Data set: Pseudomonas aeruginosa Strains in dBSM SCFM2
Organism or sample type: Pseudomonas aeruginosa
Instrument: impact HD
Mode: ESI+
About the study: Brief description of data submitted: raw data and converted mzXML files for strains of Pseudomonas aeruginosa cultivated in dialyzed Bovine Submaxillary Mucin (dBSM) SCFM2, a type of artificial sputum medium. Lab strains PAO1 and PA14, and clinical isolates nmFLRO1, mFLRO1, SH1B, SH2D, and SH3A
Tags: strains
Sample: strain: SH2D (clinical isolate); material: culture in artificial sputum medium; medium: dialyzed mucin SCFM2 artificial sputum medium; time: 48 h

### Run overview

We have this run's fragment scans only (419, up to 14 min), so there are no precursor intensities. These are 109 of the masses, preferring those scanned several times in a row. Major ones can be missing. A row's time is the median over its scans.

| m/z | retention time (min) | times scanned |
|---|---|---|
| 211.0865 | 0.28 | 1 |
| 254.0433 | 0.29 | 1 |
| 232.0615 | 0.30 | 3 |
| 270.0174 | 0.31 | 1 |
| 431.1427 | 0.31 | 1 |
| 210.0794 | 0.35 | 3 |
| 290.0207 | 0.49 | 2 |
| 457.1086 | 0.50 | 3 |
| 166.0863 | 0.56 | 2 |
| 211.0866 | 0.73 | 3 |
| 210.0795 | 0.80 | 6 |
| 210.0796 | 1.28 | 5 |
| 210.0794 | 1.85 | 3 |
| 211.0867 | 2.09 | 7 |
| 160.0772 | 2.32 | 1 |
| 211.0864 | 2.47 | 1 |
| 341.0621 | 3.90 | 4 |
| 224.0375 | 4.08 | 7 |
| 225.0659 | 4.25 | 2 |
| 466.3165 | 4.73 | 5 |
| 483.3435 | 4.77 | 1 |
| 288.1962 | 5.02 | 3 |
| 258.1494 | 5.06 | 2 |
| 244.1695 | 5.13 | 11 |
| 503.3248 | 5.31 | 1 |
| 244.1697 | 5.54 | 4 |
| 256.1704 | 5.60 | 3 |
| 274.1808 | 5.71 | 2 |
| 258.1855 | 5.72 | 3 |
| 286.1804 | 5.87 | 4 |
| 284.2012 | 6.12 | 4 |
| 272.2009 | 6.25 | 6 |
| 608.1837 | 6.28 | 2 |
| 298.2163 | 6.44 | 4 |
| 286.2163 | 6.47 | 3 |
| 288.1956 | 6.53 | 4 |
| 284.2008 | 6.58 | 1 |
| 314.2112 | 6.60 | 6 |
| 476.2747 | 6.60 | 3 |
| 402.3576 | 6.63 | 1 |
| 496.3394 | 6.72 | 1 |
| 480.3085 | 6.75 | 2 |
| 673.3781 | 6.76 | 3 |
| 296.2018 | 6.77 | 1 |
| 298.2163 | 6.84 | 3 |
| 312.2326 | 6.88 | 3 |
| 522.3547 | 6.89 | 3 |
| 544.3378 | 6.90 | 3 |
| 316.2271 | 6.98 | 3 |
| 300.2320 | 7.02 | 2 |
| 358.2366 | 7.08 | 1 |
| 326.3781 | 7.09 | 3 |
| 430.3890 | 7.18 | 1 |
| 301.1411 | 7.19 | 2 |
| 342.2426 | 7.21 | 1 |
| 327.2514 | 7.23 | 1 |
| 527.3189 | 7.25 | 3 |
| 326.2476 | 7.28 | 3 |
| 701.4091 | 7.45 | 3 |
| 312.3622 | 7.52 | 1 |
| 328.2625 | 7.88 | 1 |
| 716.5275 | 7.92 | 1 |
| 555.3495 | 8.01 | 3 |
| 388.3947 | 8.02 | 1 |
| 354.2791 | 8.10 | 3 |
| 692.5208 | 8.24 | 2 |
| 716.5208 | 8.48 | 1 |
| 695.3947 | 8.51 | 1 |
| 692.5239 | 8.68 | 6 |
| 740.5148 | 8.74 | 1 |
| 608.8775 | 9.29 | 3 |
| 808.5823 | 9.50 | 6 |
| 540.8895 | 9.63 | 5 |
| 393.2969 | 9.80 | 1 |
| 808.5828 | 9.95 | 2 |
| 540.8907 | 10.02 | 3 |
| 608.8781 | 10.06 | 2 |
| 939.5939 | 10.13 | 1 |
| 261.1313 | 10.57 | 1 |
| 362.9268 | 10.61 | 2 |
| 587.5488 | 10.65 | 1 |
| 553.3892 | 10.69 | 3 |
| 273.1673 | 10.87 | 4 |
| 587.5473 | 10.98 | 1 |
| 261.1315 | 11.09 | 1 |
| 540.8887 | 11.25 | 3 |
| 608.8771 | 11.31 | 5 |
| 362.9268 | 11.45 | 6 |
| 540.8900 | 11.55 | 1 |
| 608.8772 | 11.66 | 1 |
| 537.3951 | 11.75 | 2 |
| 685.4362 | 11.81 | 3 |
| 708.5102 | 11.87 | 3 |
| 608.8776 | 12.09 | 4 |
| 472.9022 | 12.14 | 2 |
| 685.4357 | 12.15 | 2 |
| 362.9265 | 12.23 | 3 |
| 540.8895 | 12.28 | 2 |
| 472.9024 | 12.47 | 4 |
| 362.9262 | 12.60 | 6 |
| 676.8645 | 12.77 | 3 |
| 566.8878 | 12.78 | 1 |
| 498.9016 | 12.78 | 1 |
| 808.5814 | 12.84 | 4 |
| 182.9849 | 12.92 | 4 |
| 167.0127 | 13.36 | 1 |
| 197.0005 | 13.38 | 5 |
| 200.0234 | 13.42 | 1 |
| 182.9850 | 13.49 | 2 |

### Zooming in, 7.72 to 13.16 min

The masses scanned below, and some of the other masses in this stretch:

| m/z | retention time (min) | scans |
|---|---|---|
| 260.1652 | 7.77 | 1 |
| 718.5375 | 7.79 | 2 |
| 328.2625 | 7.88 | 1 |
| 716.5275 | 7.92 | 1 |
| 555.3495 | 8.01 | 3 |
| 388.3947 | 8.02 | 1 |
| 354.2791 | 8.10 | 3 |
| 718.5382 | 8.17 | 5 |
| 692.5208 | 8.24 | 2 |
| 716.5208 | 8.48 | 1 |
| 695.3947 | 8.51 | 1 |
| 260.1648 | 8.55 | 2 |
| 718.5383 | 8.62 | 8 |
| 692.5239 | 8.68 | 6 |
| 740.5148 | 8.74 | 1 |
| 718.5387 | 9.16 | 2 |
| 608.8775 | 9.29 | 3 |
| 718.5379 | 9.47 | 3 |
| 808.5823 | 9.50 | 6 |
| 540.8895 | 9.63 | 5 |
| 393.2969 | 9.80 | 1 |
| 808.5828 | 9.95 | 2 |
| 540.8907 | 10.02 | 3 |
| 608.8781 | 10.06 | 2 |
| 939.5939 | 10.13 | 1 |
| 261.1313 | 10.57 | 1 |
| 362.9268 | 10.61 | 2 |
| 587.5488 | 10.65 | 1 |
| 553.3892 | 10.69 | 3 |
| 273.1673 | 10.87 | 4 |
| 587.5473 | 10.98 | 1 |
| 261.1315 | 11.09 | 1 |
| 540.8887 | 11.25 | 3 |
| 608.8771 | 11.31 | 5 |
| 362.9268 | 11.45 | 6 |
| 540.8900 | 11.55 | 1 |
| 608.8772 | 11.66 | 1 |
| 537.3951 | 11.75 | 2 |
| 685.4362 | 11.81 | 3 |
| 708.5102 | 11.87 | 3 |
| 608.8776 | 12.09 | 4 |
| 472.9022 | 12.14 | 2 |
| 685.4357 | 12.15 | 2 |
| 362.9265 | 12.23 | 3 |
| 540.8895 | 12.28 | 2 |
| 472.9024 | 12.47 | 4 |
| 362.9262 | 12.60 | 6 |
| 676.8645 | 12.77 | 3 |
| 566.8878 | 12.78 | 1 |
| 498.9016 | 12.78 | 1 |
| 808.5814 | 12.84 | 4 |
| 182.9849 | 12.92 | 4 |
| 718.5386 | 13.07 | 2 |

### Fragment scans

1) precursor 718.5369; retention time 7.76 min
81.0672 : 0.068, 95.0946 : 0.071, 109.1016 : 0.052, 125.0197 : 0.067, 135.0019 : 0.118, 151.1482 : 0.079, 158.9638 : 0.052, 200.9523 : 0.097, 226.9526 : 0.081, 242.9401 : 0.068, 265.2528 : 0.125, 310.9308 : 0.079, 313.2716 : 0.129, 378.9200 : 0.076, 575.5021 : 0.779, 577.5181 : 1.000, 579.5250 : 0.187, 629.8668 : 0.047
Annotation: Fragments are those of a phosphatidylethanolamine. Mass fits PE 34:1, C39H76NO8P, as [M+H]+.
Annotated peaks: 109.1016: C8H13+; 151.1482: C11H19+; 265.2528: C18H33O+; 575.5021: C37H67O4+; 577.5181: C37H69O4+

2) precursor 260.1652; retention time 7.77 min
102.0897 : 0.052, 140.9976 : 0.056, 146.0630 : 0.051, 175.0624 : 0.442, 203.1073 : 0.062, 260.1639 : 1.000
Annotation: Tentatively 2-heptyl-3-hydroxy-4(1H)-Quinolone, CCCCCCCc1nc2ccccc2c(O)c1O (C16H21NO2, [M+H]+). Estimated probability 0.65.
Structure candidates for C16H21NO2 [M+H]+, most likely first: 2-heptyl-3-hydroxy-4(1H)-Quinolone, CCCCCCCc1nc2ccccc2c(O)c1O (0.65); something else (0.35)
Annotated peaks: 175.0624: C10H9NO2+•; 260.1639: C16H22NO2+ (precursor)

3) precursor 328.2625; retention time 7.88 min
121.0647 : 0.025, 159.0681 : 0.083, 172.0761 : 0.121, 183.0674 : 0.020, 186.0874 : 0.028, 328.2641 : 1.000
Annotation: Best ion formula, uncertain: C22H34NO+. Estimated probability 0.90.
Structure candidates for C22H33NO [M+H]+, most likely first: 2-dodecyl-1-methylquinolin-4-one, CCCCCCCCCCCCc1cc(=O)c2ccccc2n1C (0.33); 2-Tridecyl-1H-quinolin-4-one, CCCCCCCCCCCCCc1cc(=O)c2ccccc2[nH]1 (0.06); something else (0.61)
Annotated peaks: 121.0647: C8H9O+; 159.0681: C10H9NO+•; 172.0761: C11H10NO+; 328.2641: C22H34NO+ (precursor)

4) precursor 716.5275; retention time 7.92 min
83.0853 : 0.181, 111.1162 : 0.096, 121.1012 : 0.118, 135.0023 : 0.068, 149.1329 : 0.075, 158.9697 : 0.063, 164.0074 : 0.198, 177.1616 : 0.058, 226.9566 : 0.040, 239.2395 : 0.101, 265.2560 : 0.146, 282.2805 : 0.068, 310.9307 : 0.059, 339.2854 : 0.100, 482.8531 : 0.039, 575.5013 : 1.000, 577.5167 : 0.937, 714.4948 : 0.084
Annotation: By mass alone: 121.1012 C9H13+, 111.1162 C8H15+, 83.0853 C6H11+.

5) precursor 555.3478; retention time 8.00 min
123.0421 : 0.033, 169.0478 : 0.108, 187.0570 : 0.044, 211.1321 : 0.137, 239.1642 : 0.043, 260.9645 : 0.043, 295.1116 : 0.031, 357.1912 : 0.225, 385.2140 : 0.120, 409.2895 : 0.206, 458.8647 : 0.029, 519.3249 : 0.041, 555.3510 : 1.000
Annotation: Tentatively CCCCCCCCCC(CC(=O)O)OC(=O)CC(CCCCCCC)OC1OC(C)C(O)C(O)C1O or a related isomer (C28H52O9, [M+Na]+). Estimated probability 0.52.
Structure candidates for C28H52O9 [M+Na]+, most likely first: CCCCCCCCCC(CC(=O)O)OC(=O)CC(CCCCCCC)OC1OC(C)C(O)C(O)C1O (0.40); CCCCCCCCCC(CC(=O)OC(CCCCCCC)CC(=O)O)OC1OC(C)C(O)C(O)C1O (0.15); something else (0.45)
Annotated peaks: 123.0421: C5H8NaO2+; 169.0478: C6H10NaO4+; 187.0570: C6H12NaO5+; 211.1321: C12H19O3+; 239.1642: C14H23O3+; 357.1912: C18H29O7+; 555.3510: C28H52NaO9+ (precursor)

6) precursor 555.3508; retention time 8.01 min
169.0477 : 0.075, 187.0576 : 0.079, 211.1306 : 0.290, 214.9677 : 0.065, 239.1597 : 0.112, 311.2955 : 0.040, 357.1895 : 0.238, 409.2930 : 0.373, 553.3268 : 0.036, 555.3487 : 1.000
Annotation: Tentatively CCCCCCCCCC(CC(=O)O)OC(=O)CC(CCCCCCC)OC1OC(C)C(O)C(O)C1O or a related isomer (C28H52O9, [M+Na]+). A better scan would help confirm this. Estimated probability 0.51.
Structure candidates for C28H52O9 [M+Na]+, most likely first: CCCCCCCCCC(CC(=O)O)OC(=O)CC(CCCCCCC)OC1OC(C)C(O)C(O)C1O (0.36); CCCCCCCCCC(CC(=O)OC(CCCCCCC)CC(=O)O)OC1OC(C)C(O)C(O)C1O (0.13); something else (0.51)
Annotated peaks: 169.0477: C6H10NaO4+; 187.0576: C6H12NaO5+; 211.1306: C10H20NaO3+; 357.1895: C18H29O7+; 555.3487: C28H52NaO9+ (precursor)

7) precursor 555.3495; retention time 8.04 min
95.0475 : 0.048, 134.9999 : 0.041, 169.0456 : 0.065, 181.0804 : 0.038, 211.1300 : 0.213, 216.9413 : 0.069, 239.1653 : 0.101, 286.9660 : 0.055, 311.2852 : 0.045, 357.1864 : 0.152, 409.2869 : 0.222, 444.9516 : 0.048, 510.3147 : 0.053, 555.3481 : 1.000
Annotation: Ion formula C28H52NaO9+; adduct and structure open. A better scan would help confirm this.

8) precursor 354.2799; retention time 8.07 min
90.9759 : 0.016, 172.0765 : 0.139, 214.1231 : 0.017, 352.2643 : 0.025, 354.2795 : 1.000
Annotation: Ion formula C24H36NO+; adduct and structure open. A better scan would help confirm this.

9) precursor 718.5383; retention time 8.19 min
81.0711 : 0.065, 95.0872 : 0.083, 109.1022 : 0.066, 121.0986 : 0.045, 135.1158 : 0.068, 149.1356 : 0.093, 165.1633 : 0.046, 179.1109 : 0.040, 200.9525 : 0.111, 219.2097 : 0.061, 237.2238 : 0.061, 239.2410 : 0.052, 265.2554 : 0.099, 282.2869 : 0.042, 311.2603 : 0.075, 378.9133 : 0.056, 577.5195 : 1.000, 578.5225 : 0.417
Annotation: Lipid: PE 34:1 (C39H76NO8P, [M+H]+).
Annotated peaks: 135.1158: C10H15+; 165.1633: C12H21+; 219.2097: C16H27+; 577.5195: C37H69O4+

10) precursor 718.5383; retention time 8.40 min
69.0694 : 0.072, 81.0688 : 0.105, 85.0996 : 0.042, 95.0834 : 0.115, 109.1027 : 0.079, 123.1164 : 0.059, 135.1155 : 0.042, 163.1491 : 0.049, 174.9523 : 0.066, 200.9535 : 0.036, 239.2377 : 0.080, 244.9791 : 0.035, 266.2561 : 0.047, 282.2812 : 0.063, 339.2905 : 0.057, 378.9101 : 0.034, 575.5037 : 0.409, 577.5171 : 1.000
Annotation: Lipid: PE 34:1 (C39H76NO8P, [M+H]+). Only the total of carbons and double bonds is known.
Annotated peaks: 69.0694: C5H9+; 81.0688: C6H9+; 123.1164: C9H15+; 575.5037: C37H67O4+; 577.5171: C37H69O4+

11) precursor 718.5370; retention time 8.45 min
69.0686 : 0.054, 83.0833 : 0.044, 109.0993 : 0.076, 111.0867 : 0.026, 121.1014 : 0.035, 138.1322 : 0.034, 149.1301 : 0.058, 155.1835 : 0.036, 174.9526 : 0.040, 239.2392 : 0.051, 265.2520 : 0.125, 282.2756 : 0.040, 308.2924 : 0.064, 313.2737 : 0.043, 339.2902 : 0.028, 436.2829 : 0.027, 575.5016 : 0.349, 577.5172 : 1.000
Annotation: PE 34:1, C39H76NO8P, [M+H]+; phosphatidylethanolamine by its class-specific fragments. Sum composition; the individual chains are not resolved.
Annotated peaks: 265.2520: C18H33O+; 313.2737: C19H37O3+; 575.5016: C37H67O4+; 577.5172: C37H69O4+

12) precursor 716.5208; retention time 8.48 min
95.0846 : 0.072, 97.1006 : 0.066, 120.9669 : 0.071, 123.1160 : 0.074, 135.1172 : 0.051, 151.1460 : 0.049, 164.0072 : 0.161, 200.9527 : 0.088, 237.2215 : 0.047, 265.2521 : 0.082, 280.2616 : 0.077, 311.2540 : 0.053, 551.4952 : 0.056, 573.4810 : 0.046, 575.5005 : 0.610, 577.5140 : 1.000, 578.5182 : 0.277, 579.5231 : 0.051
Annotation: Fragments are those of a phosphatidylethanolamine. Mass fits PE 34:2, C39H74NO8P, as [M+H]+. Sum composition; the individual chains are not resolved.
Annotated peaks: 95.0846: C7H11+; 97.1006: C7H13+; 123.1160: C9H15+; 135.1172: C10H15+; 237.2215: C16H29O+; 265.2521: C18H33O+; 575.5005: C37H67O4+

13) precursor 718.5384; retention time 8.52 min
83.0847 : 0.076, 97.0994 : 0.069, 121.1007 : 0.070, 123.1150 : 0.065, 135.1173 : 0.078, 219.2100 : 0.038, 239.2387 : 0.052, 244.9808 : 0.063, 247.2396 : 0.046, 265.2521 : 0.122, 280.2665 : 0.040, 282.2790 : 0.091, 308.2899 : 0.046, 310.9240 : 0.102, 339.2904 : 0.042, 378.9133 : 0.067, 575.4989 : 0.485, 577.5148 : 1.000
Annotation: phosphatidylethanolamine; PE 34:1; C39H76NO8P; [M+H]+.
Annotated peaks: 83.0847: C6H11+; 121.1007: C9H13+; 135.1173: C10H15+; 265.2521: C18H33O+; 282.2790: C18H36NO+

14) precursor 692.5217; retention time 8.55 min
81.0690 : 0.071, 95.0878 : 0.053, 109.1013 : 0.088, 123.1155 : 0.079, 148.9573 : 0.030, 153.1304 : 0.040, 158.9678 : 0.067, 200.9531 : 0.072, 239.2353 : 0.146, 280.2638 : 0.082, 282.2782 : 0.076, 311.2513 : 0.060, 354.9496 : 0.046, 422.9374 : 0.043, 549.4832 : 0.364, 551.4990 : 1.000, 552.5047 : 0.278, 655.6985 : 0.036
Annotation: [M+H]+ of PE 32:0, C37H74NO8P (rule-based lipid annotation).
Annotated peaks: 81.0690: C6H9+; 109.1013: C8H13+; 158.9678: CH4O7P+; 280.2638: C18H34NO+; 282.2782: C18H36NO+

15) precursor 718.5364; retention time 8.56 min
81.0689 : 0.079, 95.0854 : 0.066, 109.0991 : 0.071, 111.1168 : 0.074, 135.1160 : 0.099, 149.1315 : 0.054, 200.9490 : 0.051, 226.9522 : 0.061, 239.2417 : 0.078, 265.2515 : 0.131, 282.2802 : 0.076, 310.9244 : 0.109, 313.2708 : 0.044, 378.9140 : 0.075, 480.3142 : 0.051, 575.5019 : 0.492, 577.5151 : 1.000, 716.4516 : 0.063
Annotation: PE 34:1, C39H76NO8P, [M+H]+; phosphatidylethanolamine by its class-specific fragments.
Annotated peaks: 81.0689: C6H9+; 95.0854: C7H11+; 111.1168: C8H15+; 135.1160: C10H15+; 149.1315: C11H17+; 265.2515: C18H33O+; 575.5019: C37H67O4+

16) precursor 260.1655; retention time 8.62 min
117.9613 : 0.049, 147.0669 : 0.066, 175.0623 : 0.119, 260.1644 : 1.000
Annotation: Best ion formula, uncertain: C16H22NO2+. A better scan would help confirm this. Estimated probability 0.67.
Structure candidates for C16H21NO2 [M+H]+, most likely first: 2-heptyl-3-hydroxy-4(1H)-Quinolone, CCCCCCCc1nc2ccccc2c(O)c1O (0.40); 2-heptan-2-yl-3-hydroxy-1H-quinolin-4-one, CCCCCC(C)c1[nH]c2ccccc2c(=O)c1O (0.03); something else (0.57)
Annotated peaks: 147.0669: C9H9NO+•; 175.0623: C10H9NO2+•; 260.1644: C16H22NO2+ (precursor)

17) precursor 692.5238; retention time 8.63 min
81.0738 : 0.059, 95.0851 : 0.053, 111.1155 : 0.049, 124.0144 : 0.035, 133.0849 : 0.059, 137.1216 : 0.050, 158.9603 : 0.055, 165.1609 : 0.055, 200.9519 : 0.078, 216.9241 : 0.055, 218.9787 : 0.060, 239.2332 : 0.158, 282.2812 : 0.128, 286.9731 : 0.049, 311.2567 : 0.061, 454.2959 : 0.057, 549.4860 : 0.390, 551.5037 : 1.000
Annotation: Fragments are those of a phosphatidylethanolamine. Mass fits PE 32:0, C37H74NO8P, as [M+H]+.
Annotated peaks: 95.0851: C7H11+; 311.2567: C19H35O3+; 549.4860: C35H65O4+; 551.5037: C35H67O4+

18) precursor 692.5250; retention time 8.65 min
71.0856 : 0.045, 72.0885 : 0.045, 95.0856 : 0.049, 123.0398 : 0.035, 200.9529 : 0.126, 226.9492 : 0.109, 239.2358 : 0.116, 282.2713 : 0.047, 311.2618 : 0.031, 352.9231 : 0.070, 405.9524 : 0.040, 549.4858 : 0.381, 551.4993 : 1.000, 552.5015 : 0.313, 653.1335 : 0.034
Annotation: phosphatidylethanolamine; PE 32:0; C37H74NO8P; [M+H]+.
Annotated peaks: 71.0856: C5H11+; 95.0856: C7H11+; 239.2358: C16H31O+; 549.4858: C35H65O4+

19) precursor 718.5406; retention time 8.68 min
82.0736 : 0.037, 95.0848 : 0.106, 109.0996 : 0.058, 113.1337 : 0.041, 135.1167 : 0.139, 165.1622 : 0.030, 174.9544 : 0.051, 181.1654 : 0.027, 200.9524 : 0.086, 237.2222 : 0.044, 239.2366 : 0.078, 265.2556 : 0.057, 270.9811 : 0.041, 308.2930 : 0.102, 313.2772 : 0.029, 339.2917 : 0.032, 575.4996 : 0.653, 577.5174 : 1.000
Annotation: Lipid: PE 34:1 (C39H76NO8P, [M+H]+).
Annotated peaks: 95.0848: C7H11+; 135.1167: C10H15+; 239.2366: C16H31O+; 308.2930: C20H38NO+; 577.5174: C37H69O4+

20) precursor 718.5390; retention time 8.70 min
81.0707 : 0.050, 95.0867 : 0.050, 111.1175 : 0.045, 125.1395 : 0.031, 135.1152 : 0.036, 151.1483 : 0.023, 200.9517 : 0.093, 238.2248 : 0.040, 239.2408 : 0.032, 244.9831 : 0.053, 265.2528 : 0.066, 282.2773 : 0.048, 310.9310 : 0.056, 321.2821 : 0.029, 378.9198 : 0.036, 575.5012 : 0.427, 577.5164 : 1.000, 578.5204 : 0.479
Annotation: Lipid: PE 34:1 (C39H76NO8P, [M+H]+). Sum composition; the individual chains are not resolved.
Annotated peaks: 111.1175: C8H15+; 265.2528: C18H33O+; 575.5012: C37H67O4+; 577.5164: C37H69O4+

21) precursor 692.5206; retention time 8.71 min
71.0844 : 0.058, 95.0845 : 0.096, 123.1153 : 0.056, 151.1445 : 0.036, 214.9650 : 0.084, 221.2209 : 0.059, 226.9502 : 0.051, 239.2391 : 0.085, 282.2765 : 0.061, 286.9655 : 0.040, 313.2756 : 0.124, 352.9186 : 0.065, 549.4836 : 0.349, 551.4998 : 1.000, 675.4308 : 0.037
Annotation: PE 32:0, C37H74NO8P, [M+H]+; phosphatidylethanolamine by its class-specific fragments.
Annotated peaks: 71.0844: C5H11+; 95.0845: C7H11+; 313.2756: C22H35N+•

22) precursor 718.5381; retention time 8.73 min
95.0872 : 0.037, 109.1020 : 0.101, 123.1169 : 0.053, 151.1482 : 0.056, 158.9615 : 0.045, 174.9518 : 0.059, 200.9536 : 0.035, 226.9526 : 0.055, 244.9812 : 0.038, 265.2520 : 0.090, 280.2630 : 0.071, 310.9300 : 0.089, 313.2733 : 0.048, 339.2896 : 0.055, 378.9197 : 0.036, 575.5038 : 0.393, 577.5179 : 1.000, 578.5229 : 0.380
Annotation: phosphatidylethanolamine; PE 34:1; C39H76NO8P; [M+H]+.
Annotated peaks: 123.1169: C9H15+; 151.1482: C11H19+; 265.2520: C18H33O+; 280.2630: C18H34NO+; 313.2733: C19H37O3+; 339.2896: C21H39O3+; 575.5038: C37H67O4+; 577.5179: C37H69O4+

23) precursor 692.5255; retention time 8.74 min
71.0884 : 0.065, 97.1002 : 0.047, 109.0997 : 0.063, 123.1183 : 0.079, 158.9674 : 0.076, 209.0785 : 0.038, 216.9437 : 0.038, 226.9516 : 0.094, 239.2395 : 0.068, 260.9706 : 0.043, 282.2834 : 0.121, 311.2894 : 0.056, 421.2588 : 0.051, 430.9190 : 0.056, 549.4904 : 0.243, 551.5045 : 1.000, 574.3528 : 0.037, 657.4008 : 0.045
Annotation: [M+H]+ of PE 32:0, C37H74NO8P (rule-based lipid annotation). Sum composition; the individual chains are not resolved.
Annotated peaks: 97.1002: C7H13+; 551.5045: C35H67O4+

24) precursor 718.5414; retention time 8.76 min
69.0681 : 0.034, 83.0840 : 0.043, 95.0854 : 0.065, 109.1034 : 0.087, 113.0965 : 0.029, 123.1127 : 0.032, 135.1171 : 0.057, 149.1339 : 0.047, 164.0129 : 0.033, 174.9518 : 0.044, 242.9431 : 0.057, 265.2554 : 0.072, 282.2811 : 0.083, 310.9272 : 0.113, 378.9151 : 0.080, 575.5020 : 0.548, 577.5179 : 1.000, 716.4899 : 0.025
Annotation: Fragments are those of a phosphatidylethanolamine. Mass fits PE 34:1, C39H76NO8P, as [M+H]+.
Annotated peaks: 95.0854: C7H11+; 135.1171: C10H15+; 575.5020: C37H67O4+; 577.5179: C37H69O4+

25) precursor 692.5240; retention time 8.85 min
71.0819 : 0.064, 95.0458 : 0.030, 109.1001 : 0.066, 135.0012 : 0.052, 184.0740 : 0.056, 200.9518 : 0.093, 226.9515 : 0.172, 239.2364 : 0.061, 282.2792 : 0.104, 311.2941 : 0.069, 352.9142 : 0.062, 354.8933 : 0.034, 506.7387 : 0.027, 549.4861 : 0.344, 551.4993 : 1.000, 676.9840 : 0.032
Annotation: Ion formula C37H75NO8P+; adduct and structure open. A better scan would help confirm this.

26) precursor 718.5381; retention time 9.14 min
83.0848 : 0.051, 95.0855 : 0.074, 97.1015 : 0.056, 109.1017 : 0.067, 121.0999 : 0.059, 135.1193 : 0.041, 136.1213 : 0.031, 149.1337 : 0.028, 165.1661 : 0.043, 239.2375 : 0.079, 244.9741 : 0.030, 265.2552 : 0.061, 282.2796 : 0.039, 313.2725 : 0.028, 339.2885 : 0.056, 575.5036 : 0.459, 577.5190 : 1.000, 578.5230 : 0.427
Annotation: PE 34:1, C39H76NO8P, [M+H]+; phosphatidylethanolamine by its class-specific fragments.
Annotated peaks: 83.0848: C6H11+; 95.0855: C7H11+; 97.1015: C7H13+; 109.1017: C8H13+; 239.2375: C16H31O+; 339.2885: C21H39O3+; 575.5036: C37H67O4+; 577.5190: C37H69O4+

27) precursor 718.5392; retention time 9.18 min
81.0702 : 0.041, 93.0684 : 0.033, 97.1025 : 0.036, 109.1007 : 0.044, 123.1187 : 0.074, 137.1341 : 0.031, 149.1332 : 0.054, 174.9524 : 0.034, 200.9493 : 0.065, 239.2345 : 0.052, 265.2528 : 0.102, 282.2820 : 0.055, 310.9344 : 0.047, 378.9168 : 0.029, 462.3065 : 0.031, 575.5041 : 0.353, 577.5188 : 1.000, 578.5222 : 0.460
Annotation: [M+H]+ of PE 34:1, C39H76NO8P (rule-based lipid annotation).
Annotated peaks: 81.0702: C6H9+; 109.1007: C8H13+; 265.2528: C18H33O+; 575.5041: C37H67O4+; 577.5188: C37H69O4+

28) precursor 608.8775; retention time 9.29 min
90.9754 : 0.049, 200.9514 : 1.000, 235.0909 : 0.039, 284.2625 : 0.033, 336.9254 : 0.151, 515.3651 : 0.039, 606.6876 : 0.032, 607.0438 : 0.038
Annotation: Likely inorganic or metal-containing ion. Estimated probability 0.80.

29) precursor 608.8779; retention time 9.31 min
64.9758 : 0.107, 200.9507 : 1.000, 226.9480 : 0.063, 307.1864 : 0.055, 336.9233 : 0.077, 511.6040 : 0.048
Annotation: Likely inorganic or metal-containing ion. Estimated probability 0.80.

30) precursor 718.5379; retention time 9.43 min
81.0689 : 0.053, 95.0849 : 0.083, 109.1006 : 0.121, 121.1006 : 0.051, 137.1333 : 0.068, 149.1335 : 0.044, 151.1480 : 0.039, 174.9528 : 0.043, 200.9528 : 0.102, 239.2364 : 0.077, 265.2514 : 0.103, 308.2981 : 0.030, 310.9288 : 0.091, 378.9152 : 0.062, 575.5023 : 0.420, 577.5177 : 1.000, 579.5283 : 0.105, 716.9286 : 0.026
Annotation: phosphatidylethanolamine; PE 34:1; C39H76NO8P; [M+H]+.
Annotated peaks: 81.0689: C6H9+; 95.0849: C7H11+; 109.1006: C8H13+; 121.1006: C9H13+; 239.2364: C16H31O+; 265.2514: C18H33O+; 575.5023: C37H67O4+; 577.5177: C37H69O4+

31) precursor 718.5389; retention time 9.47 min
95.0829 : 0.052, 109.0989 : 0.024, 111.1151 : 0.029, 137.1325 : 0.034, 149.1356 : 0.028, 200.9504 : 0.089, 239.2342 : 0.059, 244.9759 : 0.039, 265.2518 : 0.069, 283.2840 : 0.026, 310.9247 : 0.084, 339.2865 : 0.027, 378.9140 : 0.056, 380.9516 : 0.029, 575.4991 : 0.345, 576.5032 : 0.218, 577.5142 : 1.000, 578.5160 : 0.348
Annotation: Fragments are those of a phosphatidylethanolamine. Mass fits PE 34:1, C39H76NO8P, as [M+H]+. Only the total of carbons and double bonds is known.
Annotated peaks: 265.2518: C18H33O+

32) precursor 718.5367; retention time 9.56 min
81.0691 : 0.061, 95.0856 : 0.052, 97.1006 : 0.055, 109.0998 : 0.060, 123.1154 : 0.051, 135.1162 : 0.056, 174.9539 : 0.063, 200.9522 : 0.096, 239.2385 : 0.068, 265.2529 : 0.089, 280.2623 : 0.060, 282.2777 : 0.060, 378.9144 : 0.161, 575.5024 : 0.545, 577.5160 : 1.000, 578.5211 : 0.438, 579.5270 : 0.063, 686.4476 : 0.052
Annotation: PE 34:1, C39H76NO8P, [M+H]+; phosphatidylethanolamine by its class-specific fragments.
Annotated peaks: 81.0691: C6H9+; 95.0856: C7H11+; 97.1006: C7H13+; 135.1162: C10H15+; 265.2529: C18H33O+; 280.2623: C18H34NO+; 282.2777: C18H36NO+; 575.5024: C37H67O4+; 577.5160: C37H69O4+

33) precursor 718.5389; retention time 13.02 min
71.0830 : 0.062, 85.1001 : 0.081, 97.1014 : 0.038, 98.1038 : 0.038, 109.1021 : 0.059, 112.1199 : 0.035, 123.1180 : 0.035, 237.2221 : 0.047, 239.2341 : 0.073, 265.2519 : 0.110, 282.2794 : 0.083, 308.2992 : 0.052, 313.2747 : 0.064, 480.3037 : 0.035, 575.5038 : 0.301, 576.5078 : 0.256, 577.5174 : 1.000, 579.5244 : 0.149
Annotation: [M+H]+ of PE 34:1, C39H76NO8P (rule-based lipid annotation). Sum composition; the individual chains are not resolved.
Annotated peaks: 85.1001: C6H13+; 265.2519: C18H33O+; 282.2794: C18H36NO+; 575.5038: C37H67O4+; 576.5078: C37H68O4+•; 577.5174: C37H69O4+

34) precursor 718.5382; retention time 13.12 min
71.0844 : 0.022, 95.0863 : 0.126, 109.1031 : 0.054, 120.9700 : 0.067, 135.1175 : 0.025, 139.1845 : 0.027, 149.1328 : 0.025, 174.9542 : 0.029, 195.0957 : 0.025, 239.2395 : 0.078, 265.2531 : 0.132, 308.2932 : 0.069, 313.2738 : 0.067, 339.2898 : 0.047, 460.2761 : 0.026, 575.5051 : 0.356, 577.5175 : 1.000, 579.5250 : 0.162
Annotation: Lipid: PE 34:1 (C39H76NO8P, [M+H]+).
Annotated peaks: 95.0863: C7H11+; 265.2531: C18H33O+; 308.2932: C20H38NO+; 313.2738: C19H37O3+; 339.2898: C21H39O3+; 577.5175: C37H69O4+

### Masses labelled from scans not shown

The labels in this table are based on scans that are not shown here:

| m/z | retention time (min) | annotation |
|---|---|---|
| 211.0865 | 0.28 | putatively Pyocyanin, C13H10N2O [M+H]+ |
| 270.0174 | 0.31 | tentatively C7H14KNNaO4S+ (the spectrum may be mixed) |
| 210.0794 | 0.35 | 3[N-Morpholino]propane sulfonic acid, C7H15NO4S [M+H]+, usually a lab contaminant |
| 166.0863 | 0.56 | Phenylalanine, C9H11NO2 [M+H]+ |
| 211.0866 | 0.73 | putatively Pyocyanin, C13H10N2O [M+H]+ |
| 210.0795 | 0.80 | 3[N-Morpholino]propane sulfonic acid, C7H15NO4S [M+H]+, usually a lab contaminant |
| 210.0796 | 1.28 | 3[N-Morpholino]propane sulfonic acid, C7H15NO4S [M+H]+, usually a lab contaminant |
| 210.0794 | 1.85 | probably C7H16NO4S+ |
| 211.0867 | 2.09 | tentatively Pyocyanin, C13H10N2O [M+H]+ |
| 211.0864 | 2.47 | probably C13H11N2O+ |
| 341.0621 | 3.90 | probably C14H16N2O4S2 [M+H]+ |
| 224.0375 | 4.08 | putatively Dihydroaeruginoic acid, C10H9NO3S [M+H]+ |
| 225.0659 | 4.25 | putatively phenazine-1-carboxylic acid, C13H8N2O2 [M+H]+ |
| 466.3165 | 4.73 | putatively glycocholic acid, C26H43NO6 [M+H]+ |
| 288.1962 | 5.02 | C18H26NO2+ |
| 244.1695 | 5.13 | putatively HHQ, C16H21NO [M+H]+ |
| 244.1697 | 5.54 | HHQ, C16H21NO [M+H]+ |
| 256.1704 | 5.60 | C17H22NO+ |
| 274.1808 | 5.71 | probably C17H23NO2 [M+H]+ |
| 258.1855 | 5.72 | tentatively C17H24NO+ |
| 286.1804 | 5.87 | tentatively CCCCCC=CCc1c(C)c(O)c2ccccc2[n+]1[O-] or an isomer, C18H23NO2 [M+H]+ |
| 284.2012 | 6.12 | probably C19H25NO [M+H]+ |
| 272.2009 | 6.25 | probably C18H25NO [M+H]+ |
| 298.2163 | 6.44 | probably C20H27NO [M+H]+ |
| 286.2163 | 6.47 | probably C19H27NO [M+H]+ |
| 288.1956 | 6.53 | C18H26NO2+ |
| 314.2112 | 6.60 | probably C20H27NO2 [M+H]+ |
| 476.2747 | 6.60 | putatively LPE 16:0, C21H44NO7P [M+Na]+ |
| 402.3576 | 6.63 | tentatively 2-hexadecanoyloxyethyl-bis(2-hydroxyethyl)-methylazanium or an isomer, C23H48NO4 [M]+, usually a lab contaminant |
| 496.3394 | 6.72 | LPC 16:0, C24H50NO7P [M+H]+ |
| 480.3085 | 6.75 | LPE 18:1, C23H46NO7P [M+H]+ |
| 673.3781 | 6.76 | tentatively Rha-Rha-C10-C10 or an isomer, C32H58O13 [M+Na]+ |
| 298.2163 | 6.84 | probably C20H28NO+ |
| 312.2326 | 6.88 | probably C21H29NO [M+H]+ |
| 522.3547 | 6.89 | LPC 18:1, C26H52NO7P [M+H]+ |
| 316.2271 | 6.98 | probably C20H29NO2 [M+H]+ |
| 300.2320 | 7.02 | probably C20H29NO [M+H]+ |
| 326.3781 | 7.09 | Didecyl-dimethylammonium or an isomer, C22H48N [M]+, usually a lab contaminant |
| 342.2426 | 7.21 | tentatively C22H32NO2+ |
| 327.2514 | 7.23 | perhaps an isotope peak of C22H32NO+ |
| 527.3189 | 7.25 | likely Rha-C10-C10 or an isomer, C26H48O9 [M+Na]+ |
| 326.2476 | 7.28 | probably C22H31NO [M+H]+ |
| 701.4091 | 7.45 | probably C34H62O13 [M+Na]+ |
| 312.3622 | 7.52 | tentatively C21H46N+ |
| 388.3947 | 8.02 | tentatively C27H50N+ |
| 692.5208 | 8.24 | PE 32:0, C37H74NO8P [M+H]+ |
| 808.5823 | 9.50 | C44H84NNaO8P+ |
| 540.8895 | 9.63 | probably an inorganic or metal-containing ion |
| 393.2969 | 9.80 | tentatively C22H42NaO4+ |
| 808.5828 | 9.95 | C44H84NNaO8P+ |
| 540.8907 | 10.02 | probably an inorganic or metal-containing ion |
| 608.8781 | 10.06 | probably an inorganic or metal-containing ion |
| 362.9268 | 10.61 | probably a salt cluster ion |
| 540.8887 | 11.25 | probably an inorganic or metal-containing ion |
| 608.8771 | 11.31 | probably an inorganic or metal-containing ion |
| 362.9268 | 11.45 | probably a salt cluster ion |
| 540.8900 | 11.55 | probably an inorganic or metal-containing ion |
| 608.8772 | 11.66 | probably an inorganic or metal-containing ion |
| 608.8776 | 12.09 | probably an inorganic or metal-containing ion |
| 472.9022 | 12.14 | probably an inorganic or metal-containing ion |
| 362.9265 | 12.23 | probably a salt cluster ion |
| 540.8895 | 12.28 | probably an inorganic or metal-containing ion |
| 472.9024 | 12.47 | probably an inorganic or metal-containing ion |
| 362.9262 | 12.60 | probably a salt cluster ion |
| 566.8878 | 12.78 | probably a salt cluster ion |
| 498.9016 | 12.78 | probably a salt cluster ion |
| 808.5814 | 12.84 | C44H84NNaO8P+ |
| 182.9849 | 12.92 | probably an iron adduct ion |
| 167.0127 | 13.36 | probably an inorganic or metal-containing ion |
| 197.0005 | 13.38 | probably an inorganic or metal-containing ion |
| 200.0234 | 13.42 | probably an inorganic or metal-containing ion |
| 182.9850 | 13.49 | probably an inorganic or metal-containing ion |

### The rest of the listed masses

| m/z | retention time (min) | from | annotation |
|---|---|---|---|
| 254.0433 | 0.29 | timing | probably [M+2Na-H]+ of the molecule that gives 210.0794 (3[N-Morpholino]propane sulfonic acid), usually a lab contaminant |
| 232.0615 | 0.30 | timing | probably [M+Na]+ of the molecule that gives 210.0794 (3[N-Morpholino]propane sulfonic acid), usually a lab contaminant |
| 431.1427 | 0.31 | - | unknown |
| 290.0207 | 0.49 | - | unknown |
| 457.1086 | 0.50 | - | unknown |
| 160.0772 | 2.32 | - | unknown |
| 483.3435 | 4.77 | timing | probably [M+NH4]+ of the molecule that gives 466.3165 (putatively glycocholic acid) |
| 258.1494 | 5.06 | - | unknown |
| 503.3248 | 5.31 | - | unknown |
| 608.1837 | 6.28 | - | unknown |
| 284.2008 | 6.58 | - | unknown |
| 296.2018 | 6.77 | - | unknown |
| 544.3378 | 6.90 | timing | probably [M+Na]+ of the molecule that gives 522.3547 (LPC 18:1) |
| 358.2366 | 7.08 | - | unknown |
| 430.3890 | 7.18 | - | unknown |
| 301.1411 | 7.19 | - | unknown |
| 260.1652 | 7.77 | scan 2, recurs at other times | tentatively 2-heptyl-3-hydroxy-4(1H)-Quinolone, C16H21NO2 [M+H]+ (perhaps background, or a peak's tail) |
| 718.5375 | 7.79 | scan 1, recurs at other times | PE 34:1, C39H76NO8P [M+H]+ (perhaps background, or a peak's tail) |
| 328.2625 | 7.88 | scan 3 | tentatively C22H34NO+ |
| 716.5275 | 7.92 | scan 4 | unknown |
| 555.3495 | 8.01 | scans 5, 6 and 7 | tentatively CCCCCCCCCC(CC(=O)O)OC(=O)CC(CCCCCCC)OC1OC(C)C(O)C(O)C1O or an isomer, C28H52O9 [M+Na]+ |
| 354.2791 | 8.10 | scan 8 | probably C24H36NO+ |
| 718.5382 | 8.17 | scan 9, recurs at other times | PE 34:1, C39H76NO8P [M+H]+ (perhaps background, or a peak's tail) |
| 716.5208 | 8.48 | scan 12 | PE 34:2, C39H74NO8P [M+H]+ |
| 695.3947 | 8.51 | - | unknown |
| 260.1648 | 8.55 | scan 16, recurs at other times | tentatively C16H22NO2+ (perhaps background, or a peak's tail) |
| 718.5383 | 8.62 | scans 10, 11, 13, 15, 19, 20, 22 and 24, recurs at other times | PE 34:1, C39H76NO8P [M+H]+ (perhaps background, or a peak's tail) |
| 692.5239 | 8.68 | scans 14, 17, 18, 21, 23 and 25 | PE 32:0, C37H74NO8P [M+H]+ |
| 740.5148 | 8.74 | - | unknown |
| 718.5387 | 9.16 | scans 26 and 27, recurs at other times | PE 34:1, C39H76NO8P [M+H]+ (perhaps background, or a peak's tail) |
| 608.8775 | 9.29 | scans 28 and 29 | probably an inorganic or metal-containing ion |
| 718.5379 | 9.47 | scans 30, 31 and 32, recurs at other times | PE 34:1, C39H76NO8P [M+H]+ (perhaps background, or a peak's tail) |
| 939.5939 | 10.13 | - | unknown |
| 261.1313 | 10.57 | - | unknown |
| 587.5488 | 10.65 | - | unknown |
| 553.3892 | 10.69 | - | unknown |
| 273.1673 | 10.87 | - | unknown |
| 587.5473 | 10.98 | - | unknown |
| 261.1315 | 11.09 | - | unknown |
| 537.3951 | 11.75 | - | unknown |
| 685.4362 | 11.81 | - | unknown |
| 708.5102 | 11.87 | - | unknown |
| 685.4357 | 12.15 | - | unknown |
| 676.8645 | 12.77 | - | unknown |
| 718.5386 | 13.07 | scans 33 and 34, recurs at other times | PE 34:1, C39H76NO8P [M+H]+ (perhaps background, or a peak's tail) |

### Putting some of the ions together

- At 0.35 min, 3 masses probably come from one molecule, 3[N-Morpholino]propane sulfonic acid (C7H15NO4S), usually a lab contaminant: 210.0794 [M+H]+, 232.0615 [M+Na]+ and 254.0433 [M+2Na-H]+.
- At 4.73 min, 2 masses probably come from one molecule, putatively glycocholic acid (C26H43NO6): 466.3165 [M+H]+ and 483.3435 [M+NH4]+.
- At 6.89 min, 2 masses probably come from one molecule, LPC 18:1 (C26H52NO7P): 522.3547 [M+H]+ and 544.3378 [M+Na]+.